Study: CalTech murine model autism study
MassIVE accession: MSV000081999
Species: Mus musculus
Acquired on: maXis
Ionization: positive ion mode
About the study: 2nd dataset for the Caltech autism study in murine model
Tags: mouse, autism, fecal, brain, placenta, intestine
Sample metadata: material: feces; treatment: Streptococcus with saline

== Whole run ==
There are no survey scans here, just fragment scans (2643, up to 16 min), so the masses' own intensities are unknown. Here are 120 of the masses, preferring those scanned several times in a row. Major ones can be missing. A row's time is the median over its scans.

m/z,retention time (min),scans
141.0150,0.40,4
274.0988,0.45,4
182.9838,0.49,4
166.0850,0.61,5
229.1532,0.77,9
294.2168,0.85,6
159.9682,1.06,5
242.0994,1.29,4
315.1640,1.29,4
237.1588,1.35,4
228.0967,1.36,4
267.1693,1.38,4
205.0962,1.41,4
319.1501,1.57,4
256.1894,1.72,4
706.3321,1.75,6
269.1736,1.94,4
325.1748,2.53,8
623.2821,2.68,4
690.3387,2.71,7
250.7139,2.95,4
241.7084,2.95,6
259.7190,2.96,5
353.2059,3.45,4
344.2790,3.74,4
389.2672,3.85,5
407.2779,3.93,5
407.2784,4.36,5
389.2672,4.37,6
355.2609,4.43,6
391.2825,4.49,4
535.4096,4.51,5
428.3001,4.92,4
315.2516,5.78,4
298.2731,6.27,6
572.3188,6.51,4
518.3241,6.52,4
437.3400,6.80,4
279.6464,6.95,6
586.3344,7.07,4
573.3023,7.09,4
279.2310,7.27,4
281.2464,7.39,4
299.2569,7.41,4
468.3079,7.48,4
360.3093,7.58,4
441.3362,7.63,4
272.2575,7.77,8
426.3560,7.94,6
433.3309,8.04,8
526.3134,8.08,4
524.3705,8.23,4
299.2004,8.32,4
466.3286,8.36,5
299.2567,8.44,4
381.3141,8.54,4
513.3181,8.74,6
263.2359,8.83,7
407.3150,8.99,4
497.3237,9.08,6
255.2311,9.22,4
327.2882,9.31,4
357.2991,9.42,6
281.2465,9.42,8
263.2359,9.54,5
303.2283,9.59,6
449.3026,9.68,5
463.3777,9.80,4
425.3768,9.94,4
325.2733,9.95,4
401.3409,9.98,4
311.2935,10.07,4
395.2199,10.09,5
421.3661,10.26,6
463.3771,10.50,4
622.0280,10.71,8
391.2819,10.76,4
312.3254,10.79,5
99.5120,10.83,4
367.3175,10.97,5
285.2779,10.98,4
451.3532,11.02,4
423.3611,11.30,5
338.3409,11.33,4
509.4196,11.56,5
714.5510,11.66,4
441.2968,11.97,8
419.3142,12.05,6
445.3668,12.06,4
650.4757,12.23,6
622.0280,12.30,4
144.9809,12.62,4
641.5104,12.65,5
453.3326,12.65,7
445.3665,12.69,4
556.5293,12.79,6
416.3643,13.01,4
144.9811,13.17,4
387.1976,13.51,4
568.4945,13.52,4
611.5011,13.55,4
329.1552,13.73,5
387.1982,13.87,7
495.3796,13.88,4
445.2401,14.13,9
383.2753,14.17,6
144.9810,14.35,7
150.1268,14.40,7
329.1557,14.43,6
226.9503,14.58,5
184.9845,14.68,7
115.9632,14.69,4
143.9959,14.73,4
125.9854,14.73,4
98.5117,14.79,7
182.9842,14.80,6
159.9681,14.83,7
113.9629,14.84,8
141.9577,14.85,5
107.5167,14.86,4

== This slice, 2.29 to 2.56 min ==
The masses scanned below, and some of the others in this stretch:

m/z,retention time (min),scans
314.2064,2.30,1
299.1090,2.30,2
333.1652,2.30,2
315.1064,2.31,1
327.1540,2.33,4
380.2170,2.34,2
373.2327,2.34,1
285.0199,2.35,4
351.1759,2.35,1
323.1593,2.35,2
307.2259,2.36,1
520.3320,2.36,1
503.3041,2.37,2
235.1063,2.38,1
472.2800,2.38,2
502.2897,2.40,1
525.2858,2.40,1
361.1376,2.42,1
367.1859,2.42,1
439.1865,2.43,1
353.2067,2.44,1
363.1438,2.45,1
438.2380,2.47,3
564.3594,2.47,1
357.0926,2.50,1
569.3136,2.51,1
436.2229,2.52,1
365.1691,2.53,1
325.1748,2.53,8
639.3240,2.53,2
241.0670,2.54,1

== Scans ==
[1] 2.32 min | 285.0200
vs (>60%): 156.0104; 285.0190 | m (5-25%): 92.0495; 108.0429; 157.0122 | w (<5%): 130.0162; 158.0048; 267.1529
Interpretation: Sulfachloropyridazine, C10H9ClN4O2S, [M+H]+, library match (level 2). SMILES S(=O)(=O)(Nc1ccc(Cl)nn1)c1ccc(N)cc1 The spectrum does not separate it from Sulfaclozine (Nc1ccc(S(=O)(=O)Nc2cncc(Cl)n2)cc1). Class: Benzenoids > Benzene and substituted derivatives.
Annotated peaks: 285.0190 C10H10ClN4O2S+ precursor; 156.0104 C6H6NO2S+; 130.0162 C4H5ClN3+; 92.0495 C6H6N+

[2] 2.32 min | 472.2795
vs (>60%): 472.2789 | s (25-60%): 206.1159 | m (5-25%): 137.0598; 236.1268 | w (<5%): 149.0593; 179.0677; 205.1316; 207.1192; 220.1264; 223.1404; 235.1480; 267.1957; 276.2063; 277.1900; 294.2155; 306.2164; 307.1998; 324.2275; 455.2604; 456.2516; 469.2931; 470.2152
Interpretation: Tentative composition C26H38N3O5+. Estimated probability 0.64.
Ranked candidates for C26H37N3O5 [M+H]+: COc1cc(CCC(=O)NCCCN(CCCCN)C(=O)CCc2ccc(O)cc2)ccc1O (in silico), p=7%; COc1cc(CCC(=O)NCCCCNCCCNC(=O)CCc2ccc(O)cc2)ccc1O (in silico), p=3%; not listed, p=90%
Annotated peaks: 472.2789 C26H38N3O5+ precursor; 324.2275 C17H30N3O3+; 307.1998 C17H27N2O3+; 306.2164 C17H28N3O2+; 294.2155 C16H28N3O2+; 277.1900 C16H25N2O2+; 276.2063 C16H26N3O+; 267.1957 C16H27O3+; 236.1268 C13H18NO3+; 235.1480 C18H19+; 206.1159 C12H16NO2+; 205.1316 C12H17N2O+; 149.0593 C9H9O2+; 137.0598 C8H9O2+

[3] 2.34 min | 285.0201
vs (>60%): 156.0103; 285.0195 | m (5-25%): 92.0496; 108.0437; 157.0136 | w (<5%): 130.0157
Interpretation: Level 2: Sulfachloropyridazine | C10H9ClN4O2S | [M+H]+ | Nc1ccc(S(=O)(=O)Nc2ccc(Cl)nn2)cc1 The spectrum does not separate it from Sulfaclozine (Nc1ccc(S(=O)(=O)Nc2cncc(Cl)n2)cc1). Belongs to Benzene and substituted derivatives.
Annotated peaks: 285.0195 C10H10ClN4O2S+ precursor; 156.0103 C6H6NO2S+; 130.0157 C4H5ClN3+; 108.0437 C6H6NO+; 92.0496 C6H6N+

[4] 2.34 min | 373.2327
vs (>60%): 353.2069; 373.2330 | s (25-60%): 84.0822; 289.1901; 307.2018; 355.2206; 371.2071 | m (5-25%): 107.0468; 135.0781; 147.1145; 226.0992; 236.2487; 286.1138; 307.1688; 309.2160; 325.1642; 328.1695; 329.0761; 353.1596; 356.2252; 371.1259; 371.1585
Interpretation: Mass differences fit H2O to 355.2206, CH2O2 + H2O to 309.2160.

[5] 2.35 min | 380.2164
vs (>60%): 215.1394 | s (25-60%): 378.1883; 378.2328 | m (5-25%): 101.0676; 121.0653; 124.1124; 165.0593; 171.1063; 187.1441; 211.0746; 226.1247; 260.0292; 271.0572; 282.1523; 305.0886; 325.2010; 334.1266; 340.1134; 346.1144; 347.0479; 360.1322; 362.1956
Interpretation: Tentative composition C19H30N3O5+. A better scan would help confirm this. Some main peaks are unassigned, so the spectrum may be mixed.

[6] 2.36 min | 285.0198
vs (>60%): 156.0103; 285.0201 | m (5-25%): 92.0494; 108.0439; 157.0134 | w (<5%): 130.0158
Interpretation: [M+H]+ of C10H9ClN4O2S: Sulfachloropyridazine, Nc1ccc(S(=O)(=O)Nc2ccc(Cl)nn2)cc1. Estimated probability 0.91. Class: Benzene and substituted derivatives.
Ranked candidates for C10H9ClN4O2S [M+H]+: Sulfachloropyridazine, Nc1ccc(S(=O)(=O)Nc2ccc(Cl)nn2)cc1, p=91%; Sulfaclozine, Nc1ccc(S(=O)(=O)Nc2cncc(Cl)n2)cc1, p=4%; not listed, p=5%
Annotated peaks: 285.0201 C10H10ClN4O2S+ precursor; 156.0103 C6H6NO2S+ (piece *S(=O)(=O)c1ccc(N)cc1); 108.0439 C6H6NO+; 92.0494 C6H6N+ (piece *c1ccc(N)cc1)

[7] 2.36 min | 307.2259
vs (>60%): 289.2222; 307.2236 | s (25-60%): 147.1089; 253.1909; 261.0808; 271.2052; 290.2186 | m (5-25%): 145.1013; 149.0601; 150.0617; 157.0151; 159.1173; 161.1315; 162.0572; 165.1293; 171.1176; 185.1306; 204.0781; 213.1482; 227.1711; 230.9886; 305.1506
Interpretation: Tentative composition C19H31O3+.

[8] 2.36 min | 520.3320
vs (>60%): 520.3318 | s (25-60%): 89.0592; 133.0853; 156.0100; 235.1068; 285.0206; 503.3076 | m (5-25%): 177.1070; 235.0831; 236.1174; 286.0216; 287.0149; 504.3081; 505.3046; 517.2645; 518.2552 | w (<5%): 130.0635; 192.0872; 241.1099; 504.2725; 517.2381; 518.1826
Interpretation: Tentative composition C22H50NO12+. A better scan would help confirm this.

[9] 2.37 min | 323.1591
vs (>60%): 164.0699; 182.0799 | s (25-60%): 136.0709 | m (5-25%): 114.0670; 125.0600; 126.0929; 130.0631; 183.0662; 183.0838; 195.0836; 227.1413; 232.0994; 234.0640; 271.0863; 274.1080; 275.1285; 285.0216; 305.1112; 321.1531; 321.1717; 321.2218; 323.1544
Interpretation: Tentative composition C16H23N2O5+.

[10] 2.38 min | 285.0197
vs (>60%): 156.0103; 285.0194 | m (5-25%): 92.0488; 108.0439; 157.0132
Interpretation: C10H9ClN4O2S, seen as [M+H]+. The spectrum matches Sulfachloropyridazine, Nc1ccc(S(=O)(=O)Nc2ccc(Cl)nn2)cc1 (MSI level 2). The isomer Sulfaclozine (Nc1ccc(S(=O)(=O)Nc2cncc(Cl)n2)cc1) fits about as well. (Benzenoids / Benzene and substituted derivatives).
Annotated peaks: 285.0194 C10H10ClN4O2S+ precursor; 156.0103 C6H6NO2S+; 108.0439 C6H6NO+; 92.0488 C6H6N+

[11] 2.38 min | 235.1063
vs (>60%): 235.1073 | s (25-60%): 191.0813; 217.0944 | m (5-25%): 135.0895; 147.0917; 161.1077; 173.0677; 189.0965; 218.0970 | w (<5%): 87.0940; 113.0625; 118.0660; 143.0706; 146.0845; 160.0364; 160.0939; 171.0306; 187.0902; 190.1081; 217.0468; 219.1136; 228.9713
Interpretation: Tentative composition C12H15N2O3+.

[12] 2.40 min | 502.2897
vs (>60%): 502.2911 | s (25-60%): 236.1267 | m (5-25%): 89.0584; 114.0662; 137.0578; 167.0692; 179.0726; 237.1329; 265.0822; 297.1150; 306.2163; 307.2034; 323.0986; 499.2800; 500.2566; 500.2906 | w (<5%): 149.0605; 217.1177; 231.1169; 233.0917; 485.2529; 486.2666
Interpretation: Tentative composition C27H40N3O6+. Estimated probability 0.60.
Annotated peaks: 502.2911 C27H40N3O6+ precursor; 307.2034 C22H27O+; 306.2163 C17H28N3O2+; 265.0822 C15H11N3O2+•; 236.1267 C13H18NO3+; 233.0917 C12H13N2O3+; 231.1169 C18H15+; 217.1177 C9H17N2O4+; 179.0726 C13H9N+•; 167.0692 C9H11O3+; 137.0578 C6H7N3O+•; 114.0662 C4H8N3O+

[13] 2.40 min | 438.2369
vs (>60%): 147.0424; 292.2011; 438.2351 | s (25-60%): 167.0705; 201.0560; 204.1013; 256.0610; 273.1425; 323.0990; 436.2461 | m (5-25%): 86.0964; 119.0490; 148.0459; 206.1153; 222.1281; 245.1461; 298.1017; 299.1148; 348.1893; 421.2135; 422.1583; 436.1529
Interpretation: Tentatively Dicoumaroyl Spermidine, O=C(C=Cc1ccc(O)cc1)NCCCCNCCCNC(=O)C=Cc1ccc(O)cc1 (C25H31N3O4, [M+H]+).

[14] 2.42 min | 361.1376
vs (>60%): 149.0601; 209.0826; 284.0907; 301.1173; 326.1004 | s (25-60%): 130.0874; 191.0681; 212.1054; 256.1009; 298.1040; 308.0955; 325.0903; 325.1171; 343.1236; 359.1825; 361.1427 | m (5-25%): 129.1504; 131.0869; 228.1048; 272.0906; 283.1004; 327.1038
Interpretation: Mass differences fit H2O + NH3 to 326.1004, 2 H2O to 325.1171, C2H4O2 to 301.1173.

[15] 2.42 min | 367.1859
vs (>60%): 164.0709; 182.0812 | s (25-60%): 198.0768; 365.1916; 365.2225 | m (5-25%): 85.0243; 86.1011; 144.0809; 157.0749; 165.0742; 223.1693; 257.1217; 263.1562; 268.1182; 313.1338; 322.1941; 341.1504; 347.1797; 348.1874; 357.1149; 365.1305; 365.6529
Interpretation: Mass differences fit HF to 347.1797. Fragments with one fitting formula: 157.0749 C10H9N2+, 144.0809 C10H10N+.

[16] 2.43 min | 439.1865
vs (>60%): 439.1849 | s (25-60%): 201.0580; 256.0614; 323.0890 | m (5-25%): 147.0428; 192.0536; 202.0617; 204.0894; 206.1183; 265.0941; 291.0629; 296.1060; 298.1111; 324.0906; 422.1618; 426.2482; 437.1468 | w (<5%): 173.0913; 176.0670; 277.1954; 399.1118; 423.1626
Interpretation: Unassigned.

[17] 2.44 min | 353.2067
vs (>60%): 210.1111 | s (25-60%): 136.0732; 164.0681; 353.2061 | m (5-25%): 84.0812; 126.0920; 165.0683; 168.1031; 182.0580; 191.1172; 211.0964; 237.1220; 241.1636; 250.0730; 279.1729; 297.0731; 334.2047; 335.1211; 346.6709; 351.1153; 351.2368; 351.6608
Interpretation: Fragments with one fitting formula: 84.0812 C5H10N+. Often a marker: 84.0812 (lysine or pipecolate immonium); isomers are possible. Formula candidates: C18H29N2O5+, score 0.08.

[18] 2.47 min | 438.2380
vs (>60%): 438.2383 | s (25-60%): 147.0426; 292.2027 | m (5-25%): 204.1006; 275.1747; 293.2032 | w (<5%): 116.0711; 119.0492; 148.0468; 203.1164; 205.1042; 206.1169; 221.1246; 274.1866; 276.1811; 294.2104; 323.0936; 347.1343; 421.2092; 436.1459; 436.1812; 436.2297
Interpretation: The ion is C25H32N3O4+. Estimated probability 1.00.
Annotated peaks: 438.2383 C25H32N3O4+ precursor; 421.2092 C25H29N2O4+; 292.2027 C18H28O3+•; 275.1747 C16H23N2O2+; 206.1169 C12H16NO2+; 204.1006 C12H14NO2+; 203.1164 C12H15N2O+; 147.0426 C9H7O2+; 119.0492 C8H7O+

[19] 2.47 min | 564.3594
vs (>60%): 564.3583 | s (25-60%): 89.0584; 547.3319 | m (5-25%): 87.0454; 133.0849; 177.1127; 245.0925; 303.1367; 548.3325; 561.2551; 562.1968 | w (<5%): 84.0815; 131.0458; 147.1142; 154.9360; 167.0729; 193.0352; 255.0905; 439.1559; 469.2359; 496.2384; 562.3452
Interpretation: [M+NH4]+ of C24H50O13, probably dodecaethylene glycol, OCCOCCOCCOCCOCCOCCOCCOCCOCCOCCOCCOCCO. Estimated probability 0.83. Class: Organooxygen compounds.
Ranked candidates for C24H50O13 [M+NH4]+: dodecaethylene glycol, OCCOCCOCCOCCOCCOCCOCCOCCOCCOCCOCCOCCO, p=83%; not listed, p=17%
Annotated peaks: 564.3583 C24H54NO13+ precursor; 547.3319 C24H51O13+; 133.0849 C6H13O3+ (piece *CCOCCOCCO); 89.0584 C4H9O2+ (piece *CCOCCO)

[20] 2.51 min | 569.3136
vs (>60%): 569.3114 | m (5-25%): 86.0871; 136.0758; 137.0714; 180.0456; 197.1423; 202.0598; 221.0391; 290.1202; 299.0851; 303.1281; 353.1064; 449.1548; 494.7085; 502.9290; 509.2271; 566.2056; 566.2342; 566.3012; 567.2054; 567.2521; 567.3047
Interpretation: Appears at about the same time as scan 19, and together they fit one molecule, C24H50O13, as [M+NH4]+ there and [M+Na]+ here. The ion is then C24H50NaO13+.

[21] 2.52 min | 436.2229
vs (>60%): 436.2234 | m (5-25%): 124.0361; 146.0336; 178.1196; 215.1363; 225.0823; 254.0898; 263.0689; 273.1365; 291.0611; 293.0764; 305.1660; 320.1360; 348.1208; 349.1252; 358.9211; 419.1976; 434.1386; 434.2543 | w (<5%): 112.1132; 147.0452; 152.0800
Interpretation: Tentative composition C25H30N3O4+.

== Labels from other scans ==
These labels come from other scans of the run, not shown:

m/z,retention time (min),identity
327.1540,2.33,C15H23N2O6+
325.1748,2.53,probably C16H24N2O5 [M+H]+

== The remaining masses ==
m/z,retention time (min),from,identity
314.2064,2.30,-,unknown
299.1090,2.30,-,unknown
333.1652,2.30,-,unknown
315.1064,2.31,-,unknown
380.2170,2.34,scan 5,tentatively C19H30N3O5+ (the spectrum may be mixed)
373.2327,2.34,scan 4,unknown
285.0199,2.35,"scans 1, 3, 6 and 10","putatively Sulfachloropyridazine or an isomer, C10H9ClN4O2S [M+H]+, often an added standard"
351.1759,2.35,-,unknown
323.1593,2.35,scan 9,tentatively C16H23N2O5+
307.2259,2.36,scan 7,tentatively C19H31O3+
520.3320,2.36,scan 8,tentatively C22H50NO12+
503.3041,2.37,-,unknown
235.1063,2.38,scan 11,tentatively C12H15N2O3+
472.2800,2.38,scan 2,tentatively C26H38N3O5+
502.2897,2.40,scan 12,tentatively C27H40N3O6+
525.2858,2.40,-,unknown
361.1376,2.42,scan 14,unknown
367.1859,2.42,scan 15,unknown
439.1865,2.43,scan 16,unknown
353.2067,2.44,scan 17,unknown
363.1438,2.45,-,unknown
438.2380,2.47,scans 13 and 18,"tentatively Dicoumaroyl Spermidine, C25H31N3O4 [M+H]+"
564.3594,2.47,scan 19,"likely dodecaethylene glycol, C24H50O13 [M+NH4]+, usually a lab contaminant"
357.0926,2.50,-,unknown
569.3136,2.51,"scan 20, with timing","probably [M+Na]+ of the molecule that gives 564.3594 (likely dodecaethylene glycol), usually a lab contaminant"
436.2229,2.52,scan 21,tentatively C25H30N3O4+
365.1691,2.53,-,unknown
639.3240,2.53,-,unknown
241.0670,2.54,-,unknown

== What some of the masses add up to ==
- At 2.47 min, 2 masses probably come from one molecule, likely dodecaethylene glycol (C24H50O13), usually a lab contaminant: 564.3594 [M+NH4]+ and 569.3136 [M+Na]+.